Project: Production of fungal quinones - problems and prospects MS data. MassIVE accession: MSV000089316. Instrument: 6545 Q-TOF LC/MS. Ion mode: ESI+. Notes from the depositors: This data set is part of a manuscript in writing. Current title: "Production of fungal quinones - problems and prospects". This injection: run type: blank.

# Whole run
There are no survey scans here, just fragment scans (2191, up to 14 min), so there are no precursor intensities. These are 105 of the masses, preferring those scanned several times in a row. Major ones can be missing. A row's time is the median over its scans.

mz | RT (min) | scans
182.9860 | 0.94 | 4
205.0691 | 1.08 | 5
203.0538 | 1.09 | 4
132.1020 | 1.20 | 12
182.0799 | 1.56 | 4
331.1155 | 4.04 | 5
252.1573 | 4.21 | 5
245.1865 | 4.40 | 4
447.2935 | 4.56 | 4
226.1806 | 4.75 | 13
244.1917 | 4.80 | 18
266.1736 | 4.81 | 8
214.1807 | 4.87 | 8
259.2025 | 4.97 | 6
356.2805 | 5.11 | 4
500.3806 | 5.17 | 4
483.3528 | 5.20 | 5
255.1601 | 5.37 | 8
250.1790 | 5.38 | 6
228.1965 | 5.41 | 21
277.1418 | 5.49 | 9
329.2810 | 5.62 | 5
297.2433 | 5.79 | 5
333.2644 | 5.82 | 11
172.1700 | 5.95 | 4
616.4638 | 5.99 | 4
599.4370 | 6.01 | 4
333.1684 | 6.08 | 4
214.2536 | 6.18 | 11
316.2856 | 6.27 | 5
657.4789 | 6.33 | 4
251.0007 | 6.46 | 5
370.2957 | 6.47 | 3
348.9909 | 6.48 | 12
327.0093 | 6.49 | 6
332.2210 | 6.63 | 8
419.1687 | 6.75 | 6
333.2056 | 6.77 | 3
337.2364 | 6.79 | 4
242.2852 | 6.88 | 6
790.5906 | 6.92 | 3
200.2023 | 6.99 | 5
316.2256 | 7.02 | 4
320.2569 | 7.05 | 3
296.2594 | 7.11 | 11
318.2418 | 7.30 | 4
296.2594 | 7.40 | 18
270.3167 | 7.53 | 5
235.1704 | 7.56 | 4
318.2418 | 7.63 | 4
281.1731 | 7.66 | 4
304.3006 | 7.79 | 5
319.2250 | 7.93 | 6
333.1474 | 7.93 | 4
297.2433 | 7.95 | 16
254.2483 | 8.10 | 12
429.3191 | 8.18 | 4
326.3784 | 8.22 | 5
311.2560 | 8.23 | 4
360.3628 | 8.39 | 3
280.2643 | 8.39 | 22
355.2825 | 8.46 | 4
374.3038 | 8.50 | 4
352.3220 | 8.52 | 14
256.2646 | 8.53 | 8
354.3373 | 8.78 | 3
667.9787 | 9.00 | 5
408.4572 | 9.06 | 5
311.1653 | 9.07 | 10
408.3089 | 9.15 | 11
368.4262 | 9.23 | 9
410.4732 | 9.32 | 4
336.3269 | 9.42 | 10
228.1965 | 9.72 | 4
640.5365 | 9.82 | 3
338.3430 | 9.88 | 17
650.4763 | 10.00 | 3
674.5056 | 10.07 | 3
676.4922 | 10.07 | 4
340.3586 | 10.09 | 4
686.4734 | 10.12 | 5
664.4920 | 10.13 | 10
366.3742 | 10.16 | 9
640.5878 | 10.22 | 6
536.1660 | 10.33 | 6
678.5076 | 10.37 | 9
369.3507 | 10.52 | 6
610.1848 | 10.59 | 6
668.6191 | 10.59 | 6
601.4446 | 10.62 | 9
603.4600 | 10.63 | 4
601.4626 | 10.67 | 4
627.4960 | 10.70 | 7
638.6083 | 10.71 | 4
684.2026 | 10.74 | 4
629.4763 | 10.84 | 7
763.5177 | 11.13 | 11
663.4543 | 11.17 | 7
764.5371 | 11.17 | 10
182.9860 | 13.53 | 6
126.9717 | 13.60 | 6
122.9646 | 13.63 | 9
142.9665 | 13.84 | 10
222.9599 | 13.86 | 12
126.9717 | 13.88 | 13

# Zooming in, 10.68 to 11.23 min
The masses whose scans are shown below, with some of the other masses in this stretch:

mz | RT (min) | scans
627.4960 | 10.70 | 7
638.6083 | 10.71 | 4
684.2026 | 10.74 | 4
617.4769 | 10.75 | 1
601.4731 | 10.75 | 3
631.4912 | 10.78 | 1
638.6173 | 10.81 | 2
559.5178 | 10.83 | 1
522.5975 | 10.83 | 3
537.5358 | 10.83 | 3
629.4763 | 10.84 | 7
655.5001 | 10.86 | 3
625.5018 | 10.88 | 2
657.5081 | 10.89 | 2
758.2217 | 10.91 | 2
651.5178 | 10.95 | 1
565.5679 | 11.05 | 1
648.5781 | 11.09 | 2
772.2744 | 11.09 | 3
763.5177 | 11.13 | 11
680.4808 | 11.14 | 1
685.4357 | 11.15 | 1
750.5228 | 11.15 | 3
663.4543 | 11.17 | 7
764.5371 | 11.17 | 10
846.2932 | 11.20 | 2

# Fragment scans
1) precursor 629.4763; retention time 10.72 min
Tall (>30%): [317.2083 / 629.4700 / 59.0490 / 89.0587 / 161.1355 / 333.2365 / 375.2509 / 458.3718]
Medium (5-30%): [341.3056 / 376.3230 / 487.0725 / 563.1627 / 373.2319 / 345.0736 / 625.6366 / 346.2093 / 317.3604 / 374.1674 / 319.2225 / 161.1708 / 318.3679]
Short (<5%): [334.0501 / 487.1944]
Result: Fragments with one fitting formula: 89.0587 C4H9O2+, 59.0490 C3H7O+. Often a marker: 89.0587 (polyethylene glycol unit); isomers are possible.

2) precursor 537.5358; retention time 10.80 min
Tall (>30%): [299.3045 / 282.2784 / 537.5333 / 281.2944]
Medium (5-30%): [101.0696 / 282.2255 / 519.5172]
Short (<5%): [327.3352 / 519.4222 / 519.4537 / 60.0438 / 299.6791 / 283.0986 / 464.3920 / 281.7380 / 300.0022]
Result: [M+H]+ of C34H68N2O2; a weak lead is N-[2-(hexadecanoylamino)ethyl]hexadecanamide, CCCCCCCCCCCCCCCC(=O)NCCNC(=O)CCCCCCCCCCCCCCC or something close to it. Estimated probability 0.64. Class: Fatty Acyls.
Annotated peaks: 281.2944 = C18H37N2+; 282.2784 = C18H36NO+; 299.3045 = C18H39N2O+; 327.3352 = C20H43N2O+; 537.5333 = C34H69N2O2+ (precursor)

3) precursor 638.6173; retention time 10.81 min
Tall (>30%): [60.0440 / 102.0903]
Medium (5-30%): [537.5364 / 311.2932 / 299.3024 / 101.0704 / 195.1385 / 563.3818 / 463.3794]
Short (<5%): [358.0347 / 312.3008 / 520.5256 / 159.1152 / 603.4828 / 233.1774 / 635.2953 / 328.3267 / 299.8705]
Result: Tentative composition C39H80N3O3+. Estimated probability 0.60.
Annotated peaks: 60.0440 = C2H6NO+; 101.0704 = C4H9N2O+; 102.0903 = C5H12NO+; 311.2932 = C20H39O2+; 312.3008 = C18H38N3O+

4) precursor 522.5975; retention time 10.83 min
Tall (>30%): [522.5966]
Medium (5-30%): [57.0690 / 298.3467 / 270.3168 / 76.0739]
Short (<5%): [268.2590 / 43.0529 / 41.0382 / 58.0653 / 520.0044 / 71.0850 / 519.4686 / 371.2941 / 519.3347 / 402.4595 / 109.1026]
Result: [M]+ of C36H76N; a weak lead is hexadecyl-dimethyl-octadecylazanium, CCCCCCCCCCCCCCCCCC[N+](C)(C)CCCCCCCCCCCCCCCC or something close to it. Estimated probability 0.52. Class: Organonitrogen compounds. A better scan would help confirm this.
Annotated peaks: 41.0382 = C3H5+; 57.0690 = C4H9+; 58.0653 = C3H8N+; 71.0850 = C5H11+; 298.3467 = C20H44N+; 522.5966 = C36H76N+ (precursor)

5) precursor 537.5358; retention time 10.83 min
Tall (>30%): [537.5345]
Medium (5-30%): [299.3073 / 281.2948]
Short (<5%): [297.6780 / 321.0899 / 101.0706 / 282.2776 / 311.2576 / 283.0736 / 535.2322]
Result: The ion is C34H69N2O2+. A better scan would help confirm this.

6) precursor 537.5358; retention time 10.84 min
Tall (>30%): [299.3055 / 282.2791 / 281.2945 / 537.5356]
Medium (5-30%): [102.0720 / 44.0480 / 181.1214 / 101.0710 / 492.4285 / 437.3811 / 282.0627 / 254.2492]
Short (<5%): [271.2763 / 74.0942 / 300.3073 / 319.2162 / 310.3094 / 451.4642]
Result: [M+H]+ of C34H68N2O2; a weak lead is N-[2-(hexadecanoylamino)ethyl]hexadecanamide, CCCCCCCCCCCCCCCC(=O)NCCNC(=O)CCCCCCCCCCCCCCC or something close to it. Estimated probability 0.65. Class: Fatty Acyls.
Annotated peaks: 101.0710 = C4H9N2O+; 181.1214 = C11H17O2+; 281.2945 = C18H37N2+; 282.2791 = C18H36NO+; 299.3055 = C18H39N2O+; 537.5356 = C34H69N2O2+ (precursor)

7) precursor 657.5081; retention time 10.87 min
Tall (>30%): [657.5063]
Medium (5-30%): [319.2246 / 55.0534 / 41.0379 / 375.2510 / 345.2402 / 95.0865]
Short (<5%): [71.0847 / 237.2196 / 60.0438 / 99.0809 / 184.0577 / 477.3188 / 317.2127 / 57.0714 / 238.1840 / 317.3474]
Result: Fragments with one fitting formula: 71.0847 C5H11+, 60.0438 C2H6NO+, 55.0534 C4H7+, 41.0379 C3H5+.

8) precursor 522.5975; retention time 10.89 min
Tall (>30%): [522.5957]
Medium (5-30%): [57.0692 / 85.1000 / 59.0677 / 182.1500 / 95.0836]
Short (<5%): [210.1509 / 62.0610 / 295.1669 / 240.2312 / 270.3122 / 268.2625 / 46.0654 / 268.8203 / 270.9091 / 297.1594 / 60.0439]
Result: Tentative composition C36H76N+. A better scan would help confirm this.

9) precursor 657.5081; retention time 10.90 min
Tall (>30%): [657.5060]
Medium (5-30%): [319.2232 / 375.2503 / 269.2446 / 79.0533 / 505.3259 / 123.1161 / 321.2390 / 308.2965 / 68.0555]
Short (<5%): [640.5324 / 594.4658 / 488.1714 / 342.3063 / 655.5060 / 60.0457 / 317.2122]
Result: Tentative composition C39H70NaO6+. Estimated probability 0.53.
Annotated peaks: 79.0533 = C6H7+; 123.1161 = C9H15+; 319.2232 = C18H32NaO3+; 321.2390 = C18H34NaO3+; 657.5060 = C39H70NaO6+ (precursor)

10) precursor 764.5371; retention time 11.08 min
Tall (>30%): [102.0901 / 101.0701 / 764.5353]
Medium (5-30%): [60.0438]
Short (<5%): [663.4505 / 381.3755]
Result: Fragments with one fitting formula: 101.0701 C4H9N2O+, 60.0438 C2H6NO+.

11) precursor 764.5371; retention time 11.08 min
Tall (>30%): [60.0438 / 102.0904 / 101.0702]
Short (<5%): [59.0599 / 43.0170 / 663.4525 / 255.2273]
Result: Fragments with one fitting formula: 101.0702 C4H9N2O+, 60.0438 C2H6NO+.

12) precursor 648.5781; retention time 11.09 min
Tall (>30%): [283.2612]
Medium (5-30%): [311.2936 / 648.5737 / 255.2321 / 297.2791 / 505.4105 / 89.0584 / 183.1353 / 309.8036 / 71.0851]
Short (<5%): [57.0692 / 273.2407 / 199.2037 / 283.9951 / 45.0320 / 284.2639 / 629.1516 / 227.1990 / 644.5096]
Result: Fragments with one fitting formula: 71.0851 C5H11+. Candidate ion formulas, none certain: C37H78NO7+ 0.46.

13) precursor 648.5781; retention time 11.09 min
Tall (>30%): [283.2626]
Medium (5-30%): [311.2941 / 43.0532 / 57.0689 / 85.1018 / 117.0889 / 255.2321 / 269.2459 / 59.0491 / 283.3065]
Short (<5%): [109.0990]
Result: Candidate ion formulas, none certain: C41H78NO2S+ 0.53. Assuming C41H78NO2S+: assigned ions: 311.2941 C20H39O2+, 283.2626 C18H35O2+, 269.2459 C17H33O2+, 255.2321 C16H31O2+, 85.1018 C6H13+, 59.0491 C3H7O+, 57.0689 C4H9+, 43.0532 C3H7+.

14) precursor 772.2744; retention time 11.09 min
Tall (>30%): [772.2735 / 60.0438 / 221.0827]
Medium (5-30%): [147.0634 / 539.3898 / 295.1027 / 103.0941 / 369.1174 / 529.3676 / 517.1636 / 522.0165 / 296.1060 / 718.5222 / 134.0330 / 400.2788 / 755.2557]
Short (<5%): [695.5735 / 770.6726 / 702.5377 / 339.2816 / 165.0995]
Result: Reads as siloxane background ion. A better scan would help confirm this. Estimated probability 0.93.

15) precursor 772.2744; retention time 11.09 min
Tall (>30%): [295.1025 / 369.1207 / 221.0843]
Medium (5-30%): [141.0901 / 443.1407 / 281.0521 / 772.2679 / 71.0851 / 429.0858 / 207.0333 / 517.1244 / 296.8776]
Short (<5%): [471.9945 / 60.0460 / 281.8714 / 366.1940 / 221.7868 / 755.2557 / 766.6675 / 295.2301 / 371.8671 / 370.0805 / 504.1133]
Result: Reads as siloxane background ion. Estimated probability 0.95.

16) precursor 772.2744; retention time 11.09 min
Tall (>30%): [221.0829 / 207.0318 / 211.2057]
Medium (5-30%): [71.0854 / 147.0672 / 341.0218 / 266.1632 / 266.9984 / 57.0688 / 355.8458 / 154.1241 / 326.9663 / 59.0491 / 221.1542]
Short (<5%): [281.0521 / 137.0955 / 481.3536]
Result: Reads as siloxane background ion. A better scan would help confirm this. Estimated probability 0.93.

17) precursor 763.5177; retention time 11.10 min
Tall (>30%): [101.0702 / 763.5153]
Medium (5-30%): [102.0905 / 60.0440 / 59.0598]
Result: Fragments with one fitting formula: 101.0702 C4H9N2O+, 60.0440 C2H6NO+, 59.0598 C2H7N2+.

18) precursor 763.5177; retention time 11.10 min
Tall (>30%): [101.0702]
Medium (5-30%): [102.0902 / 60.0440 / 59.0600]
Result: Fragments with one fitting formula: 101.0702 C4H9N2O+, 60.0440 C2H6NO+, 59.0600 C2H7N2+.

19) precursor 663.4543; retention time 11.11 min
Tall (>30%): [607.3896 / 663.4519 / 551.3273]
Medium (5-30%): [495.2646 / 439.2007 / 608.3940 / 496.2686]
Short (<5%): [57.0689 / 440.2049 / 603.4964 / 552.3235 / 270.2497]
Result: Formula C42H63O4P, ion [M+H]+. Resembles Tris(2,4-di-tert-butylphenyl)phosphate (CC(C)(C)c1ccc(OP(=O)(Oc2ccc(C(C)(C)C)cc2C(C)(C)C)Oc2ccc(C(C)(C)C)cc2C(C)(C)C)c(C(C)(C)C)c1) but not peak for peak; possibly an isomer. (Organic acids and derivatives > Organic phosphoric acids and derivatives).
Annotated peaks: 439.2007 = C26H32O4P+; 495.2646 = C30H40O4P+; 551.3273 = C34H48O4P+; 607.3896 = C38H56O4P+ (C4H8 lost); 663.4519 = C42H64O4P+ (precursor)

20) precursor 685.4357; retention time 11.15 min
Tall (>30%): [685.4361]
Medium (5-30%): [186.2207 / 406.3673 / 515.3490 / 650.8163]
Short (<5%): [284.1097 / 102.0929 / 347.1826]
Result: Comes out with scan 19, and together they fit one molecule, C42H63O4P, as [M+H]+ there and [M+Na]+ here. So this ion is probably C42H63NaO4P+.

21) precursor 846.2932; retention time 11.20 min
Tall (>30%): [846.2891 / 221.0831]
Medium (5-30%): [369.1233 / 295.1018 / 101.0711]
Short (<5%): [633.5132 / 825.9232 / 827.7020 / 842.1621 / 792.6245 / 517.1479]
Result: Reads as siloxane background ion. Estimated probability 0.95.

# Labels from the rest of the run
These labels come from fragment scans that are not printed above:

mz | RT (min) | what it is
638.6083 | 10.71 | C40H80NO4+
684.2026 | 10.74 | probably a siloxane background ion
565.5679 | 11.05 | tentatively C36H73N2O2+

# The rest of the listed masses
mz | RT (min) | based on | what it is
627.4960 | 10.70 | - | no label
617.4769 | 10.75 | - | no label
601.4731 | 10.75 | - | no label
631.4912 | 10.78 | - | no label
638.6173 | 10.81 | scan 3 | tentatively C39H80N3O3+
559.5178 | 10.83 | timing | probably [M+Na]+ of the molecule that gives 537.5358 (tentatively N-[2-(hexadecanoylamino)ethyl]hexadecanamide or an isomer), usually a lab contaminant
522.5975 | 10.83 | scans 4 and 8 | tentatively hexadecyl-dimethyl-octadecylazanium or an isomer, C36H76N [M]+, usually a lab contaminant
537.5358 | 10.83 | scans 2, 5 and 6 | tentatively N-[2-(hexadecanoylamino)ethyl]hexadecanamide or an isomer, C34H68N2O2 [M+H]+, usually a lab contaminant
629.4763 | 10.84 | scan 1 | no label
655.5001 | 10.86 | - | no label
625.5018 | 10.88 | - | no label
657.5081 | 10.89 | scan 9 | tentatively C39H70NaO6+
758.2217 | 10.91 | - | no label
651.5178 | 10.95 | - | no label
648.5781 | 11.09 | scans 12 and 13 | no label
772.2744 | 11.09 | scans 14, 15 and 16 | probably a siloxane background ion
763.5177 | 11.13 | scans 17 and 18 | no label
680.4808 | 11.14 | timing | probably [M+NH4]+ of the molecule that gives 663.4543 (tentatively Tris(2,4-di-tert-butylphenyl)phosphate or an isomer), usually a lab contaminant
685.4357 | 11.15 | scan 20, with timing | probably [M+Na]+ of the molecule that gives 663.4543 (tentatively Tris(2,4-di-tert-butylphenyl)phosphate or an isomer), usually a lab contaminant
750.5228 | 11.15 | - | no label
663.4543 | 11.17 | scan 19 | tentatively Tris(2,4-di-tert-butylphenyl)phosphate or an isomer, C42H63O4P [M+H]+, usually a lab contaminant
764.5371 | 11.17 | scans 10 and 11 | no label
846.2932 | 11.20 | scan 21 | probably a siloxane background ion

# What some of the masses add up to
- At 10.83 min, 2 masses probably come from one molecule, tentatively N-[2-(hexadecanoylamino)ethyl]hexadecanamide or an isomer (C34H68N2O2), usually a lab contaminant: 537.5358 [M+H]+ and 559.5178 [M+Na]+.
- At 11.17 min, 3 masses probably come from one molecule, tentatively Tris(2,4-di-tert-butylphenyl)phosphate or an isomer (C42H63O4P), usually a lab contaminant: 663.4543 [M+H]+, 685.4357 [M+Na]+ and 680.4808 [M+NH4]+.